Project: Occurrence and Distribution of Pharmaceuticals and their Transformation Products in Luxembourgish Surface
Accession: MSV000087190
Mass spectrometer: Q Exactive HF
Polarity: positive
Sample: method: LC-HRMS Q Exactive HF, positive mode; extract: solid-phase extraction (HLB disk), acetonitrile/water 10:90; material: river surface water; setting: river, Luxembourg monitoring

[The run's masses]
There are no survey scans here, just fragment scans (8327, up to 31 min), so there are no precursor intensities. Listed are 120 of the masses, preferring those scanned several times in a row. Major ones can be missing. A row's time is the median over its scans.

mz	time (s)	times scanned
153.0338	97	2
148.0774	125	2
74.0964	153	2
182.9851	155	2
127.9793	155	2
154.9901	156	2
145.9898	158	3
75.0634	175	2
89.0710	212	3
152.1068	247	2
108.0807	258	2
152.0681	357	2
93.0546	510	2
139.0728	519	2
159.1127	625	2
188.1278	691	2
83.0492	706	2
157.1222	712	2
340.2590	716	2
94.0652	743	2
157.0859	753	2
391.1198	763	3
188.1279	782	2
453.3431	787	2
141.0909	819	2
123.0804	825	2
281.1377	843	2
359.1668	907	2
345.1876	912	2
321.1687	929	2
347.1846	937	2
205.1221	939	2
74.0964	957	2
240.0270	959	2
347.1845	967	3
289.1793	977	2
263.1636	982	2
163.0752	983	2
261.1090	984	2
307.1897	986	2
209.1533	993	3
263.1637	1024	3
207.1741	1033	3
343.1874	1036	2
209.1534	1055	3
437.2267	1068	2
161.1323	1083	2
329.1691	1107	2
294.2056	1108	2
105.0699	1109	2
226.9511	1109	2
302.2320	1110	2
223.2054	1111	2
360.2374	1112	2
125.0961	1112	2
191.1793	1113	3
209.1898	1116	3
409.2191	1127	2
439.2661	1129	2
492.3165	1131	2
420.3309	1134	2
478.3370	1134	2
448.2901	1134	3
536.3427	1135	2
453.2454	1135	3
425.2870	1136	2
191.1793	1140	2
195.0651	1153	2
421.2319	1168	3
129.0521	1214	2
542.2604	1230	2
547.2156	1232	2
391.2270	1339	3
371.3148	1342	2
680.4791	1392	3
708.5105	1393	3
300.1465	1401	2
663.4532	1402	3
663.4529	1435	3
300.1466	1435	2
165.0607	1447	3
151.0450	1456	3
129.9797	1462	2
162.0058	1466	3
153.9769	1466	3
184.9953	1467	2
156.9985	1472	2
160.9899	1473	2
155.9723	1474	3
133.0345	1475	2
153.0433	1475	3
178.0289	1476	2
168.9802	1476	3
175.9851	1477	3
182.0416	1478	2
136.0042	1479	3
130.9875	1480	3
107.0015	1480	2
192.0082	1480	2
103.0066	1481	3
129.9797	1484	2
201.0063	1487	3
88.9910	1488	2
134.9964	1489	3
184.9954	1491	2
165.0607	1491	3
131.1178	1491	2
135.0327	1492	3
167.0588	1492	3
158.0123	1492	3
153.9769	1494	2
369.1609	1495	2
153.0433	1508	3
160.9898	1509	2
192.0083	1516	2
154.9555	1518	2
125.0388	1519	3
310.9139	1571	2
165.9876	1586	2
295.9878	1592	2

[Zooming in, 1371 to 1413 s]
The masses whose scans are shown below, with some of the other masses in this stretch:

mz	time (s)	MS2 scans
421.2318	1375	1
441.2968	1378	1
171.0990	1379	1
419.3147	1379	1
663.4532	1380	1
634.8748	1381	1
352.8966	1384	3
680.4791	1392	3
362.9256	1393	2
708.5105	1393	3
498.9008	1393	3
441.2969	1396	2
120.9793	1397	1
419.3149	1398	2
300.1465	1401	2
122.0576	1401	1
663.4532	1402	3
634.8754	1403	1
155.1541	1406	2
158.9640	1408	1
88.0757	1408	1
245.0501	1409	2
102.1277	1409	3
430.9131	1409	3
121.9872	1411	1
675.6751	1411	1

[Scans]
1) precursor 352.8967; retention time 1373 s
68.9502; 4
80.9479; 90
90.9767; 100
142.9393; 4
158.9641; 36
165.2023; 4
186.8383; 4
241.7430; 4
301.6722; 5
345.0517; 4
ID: Likely inorganic or metal-containing ion.

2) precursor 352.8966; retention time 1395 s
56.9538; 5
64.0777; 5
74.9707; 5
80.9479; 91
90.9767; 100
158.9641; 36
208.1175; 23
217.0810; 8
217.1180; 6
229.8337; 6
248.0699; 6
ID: Likely inorganic or metal-containing ion.

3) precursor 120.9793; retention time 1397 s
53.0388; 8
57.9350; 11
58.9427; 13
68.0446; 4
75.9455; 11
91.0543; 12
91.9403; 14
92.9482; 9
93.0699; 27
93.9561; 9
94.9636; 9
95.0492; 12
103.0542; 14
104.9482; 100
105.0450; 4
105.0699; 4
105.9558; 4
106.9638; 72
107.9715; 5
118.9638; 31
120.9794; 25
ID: Likely inorganic or metal-containing ion.

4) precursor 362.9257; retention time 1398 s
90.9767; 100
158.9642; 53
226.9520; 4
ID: Likely salt cluster ion.

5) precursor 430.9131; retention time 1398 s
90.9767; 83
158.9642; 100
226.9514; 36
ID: Likely salt cluster ion.

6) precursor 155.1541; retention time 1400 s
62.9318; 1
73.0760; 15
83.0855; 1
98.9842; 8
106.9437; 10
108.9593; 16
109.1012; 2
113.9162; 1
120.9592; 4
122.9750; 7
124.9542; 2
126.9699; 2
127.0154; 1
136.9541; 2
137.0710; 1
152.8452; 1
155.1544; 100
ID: Ion formula probably C9H19N2+. The call may need more than this one scan.

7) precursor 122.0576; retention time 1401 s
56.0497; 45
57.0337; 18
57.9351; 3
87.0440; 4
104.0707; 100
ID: Ion formula probably C7H8NO+.

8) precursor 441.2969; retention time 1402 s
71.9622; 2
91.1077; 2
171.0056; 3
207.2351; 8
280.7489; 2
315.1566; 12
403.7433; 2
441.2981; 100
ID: Tentatively Diisononyl phthalate, CC(C)CCCCCCOC(=O)c1ccccc1C(=O)OCCCCCCC(C)C or a related isomer (C26H42O4, [M+Na]+).

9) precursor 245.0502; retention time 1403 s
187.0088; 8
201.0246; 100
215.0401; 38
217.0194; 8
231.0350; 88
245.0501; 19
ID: Neutral losses: CH2O to 215.0401. Tentative formulas, best first: C10H14ClN2OS+ 0.16. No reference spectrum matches.

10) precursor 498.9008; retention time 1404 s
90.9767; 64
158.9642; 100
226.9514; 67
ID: Likely salt cluster ion.

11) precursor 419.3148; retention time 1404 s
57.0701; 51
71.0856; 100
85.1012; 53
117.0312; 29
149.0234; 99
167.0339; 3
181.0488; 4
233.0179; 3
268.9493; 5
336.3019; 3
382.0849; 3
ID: Comes out with scan 8, and the two masses fit one molecule, C26H42O4, as [M+Na]+ there and [M+H]+ here. From this scan alone: Tentative formulas, best first: C26H43O4+ 0.52. Top candidate: [M+H]+ of C26H42O4. If C26H43O4+: peaks explained: 149.0234 C8H5O3+, 85.1012 C6H13+, 71.0856 C5H11+, 57.0701 C4H9+. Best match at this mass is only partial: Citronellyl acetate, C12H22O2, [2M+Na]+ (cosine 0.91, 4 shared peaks).

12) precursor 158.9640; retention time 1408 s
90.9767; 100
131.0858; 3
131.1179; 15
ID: Likely salt cluster ion. This scan alone may not settle the call.

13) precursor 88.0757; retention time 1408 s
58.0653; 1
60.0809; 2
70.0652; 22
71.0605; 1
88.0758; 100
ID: Composition C4H10NO+; not identified further. This scan alone may not settle the call.
Fragment ions:
  60.0809 = C3H10N+ (loss of CO)
  70.0652 = C4H8N+ (loss of H2O)
  88.0758 = precursor

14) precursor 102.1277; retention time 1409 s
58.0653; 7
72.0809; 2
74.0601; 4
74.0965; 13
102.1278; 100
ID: [M+H]+ of C6H15N, probably Triethylamine, CCN(CC)CC. Class: Organonitrogen compounds.
Fragment ions:
  58.0653 = C3H8N+ (loss of C3H8)
  72.0809 = C4H10N+ (loss of C2H6)
  74.0965 = C4H12N+ (loss of C2H4)
  102.1278 = precursor
Possible structures for C6H15N [M+H]+ (probability):
  Triethylamine, CCN(CC)CC (76%)
  other (24%)

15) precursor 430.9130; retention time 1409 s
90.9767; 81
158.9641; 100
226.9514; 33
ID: Likely salt cluster ion.

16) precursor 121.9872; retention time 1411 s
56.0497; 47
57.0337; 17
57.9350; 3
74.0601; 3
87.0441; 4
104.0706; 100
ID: Likely inorganic or metal-containing ion. This scan alone may not settle the call.

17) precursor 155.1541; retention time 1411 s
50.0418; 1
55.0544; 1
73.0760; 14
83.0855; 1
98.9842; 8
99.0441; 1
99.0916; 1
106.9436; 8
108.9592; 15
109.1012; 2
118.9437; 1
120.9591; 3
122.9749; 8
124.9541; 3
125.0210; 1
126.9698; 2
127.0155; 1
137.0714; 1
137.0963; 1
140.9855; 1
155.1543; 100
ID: Ion formula probably C9H19N2+. The call may need more than this one scan.

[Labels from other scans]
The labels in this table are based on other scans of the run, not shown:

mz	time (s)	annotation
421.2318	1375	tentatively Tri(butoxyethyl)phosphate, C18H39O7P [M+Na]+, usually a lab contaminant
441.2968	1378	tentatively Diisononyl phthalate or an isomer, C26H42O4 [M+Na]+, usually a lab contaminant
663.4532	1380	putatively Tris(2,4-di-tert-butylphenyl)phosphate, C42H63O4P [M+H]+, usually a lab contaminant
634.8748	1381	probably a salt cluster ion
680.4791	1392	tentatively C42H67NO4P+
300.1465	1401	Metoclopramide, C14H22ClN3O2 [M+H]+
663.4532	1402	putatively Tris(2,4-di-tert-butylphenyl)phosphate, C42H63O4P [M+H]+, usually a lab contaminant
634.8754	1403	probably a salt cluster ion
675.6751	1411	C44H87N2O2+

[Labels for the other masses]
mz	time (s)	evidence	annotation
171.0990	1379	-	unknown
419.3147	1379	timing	probably [M+H]+ of the molecule that gives 441.2968 (tentatively Diisononyl phthalate or an isomer), usually a lab contaminant
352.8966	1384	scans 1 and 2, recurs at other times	probably an inorganic or metal-containing ion (perhaps background, or a peak's tail)
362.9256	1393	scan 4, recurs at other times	probably a salt cluster ion (perhaps background, or a peak's tail)
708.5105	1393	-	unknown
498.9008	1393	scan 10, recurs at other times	probably a salt cluster ion (perhaps background, or a peak's tail)
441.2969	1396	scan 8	tentatively Diisononyl phthalate or an isomer, C26H42O4 [M+Na]+, usually a lab contaminant
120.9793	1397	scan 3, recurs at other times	probably an inorganic or metal-containing ion (perhaps background, or a peak's tail)
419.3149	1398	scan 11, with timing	probably [M+H]+ of the molecule that gives 441.2969 (tentatively Diisononyl phthalate or an isomer), usually a lab contaminant
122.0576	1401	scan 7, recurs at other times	tentatively C7H8NO+ (perhaps background, or a peak's tail)
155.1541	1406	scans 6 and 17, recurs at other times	tentatively C9H19N2+ (perhaps background, or a peak's tail)
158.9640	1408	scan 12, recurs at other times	probably a salt cluster ion (perhaps background, or a peak's tail)
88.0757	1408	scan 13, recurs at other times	probably C4H10NO+ (perhaps background, or a peak's tail)
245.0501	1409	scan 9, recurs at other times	unknown (perhaps background, or a peak's tail)
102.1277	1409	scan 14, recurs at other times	likely Triethylamine, C6H15N [M+H]+, usually a lab contaminant (perhaps background, or a peak's tail)
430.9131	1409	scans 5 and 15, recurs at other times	probably a salt cluster ion (perhaps background, or a peak's tail)
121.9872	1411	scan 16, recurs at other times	probably an inorganic or metal-containing ion (perhaps background, or a peak's tail)

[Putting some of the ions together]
- At 1378 s, 2 masses probably come from one molecule, tentatively Diisononyl phthalate or an isomer (C26H42O4), usually a lab contaminant: 441.2968 [M+Na]+ and 419.3147 [M+H]+.
- At 1396 s, 2 masses probably come from one molecule, tentatively Diisononyl phthalate or an isomer (C26H42O4), usually a lab contaminant: 441.2969 [M+Na]+ and 419.3149 [M+H]+.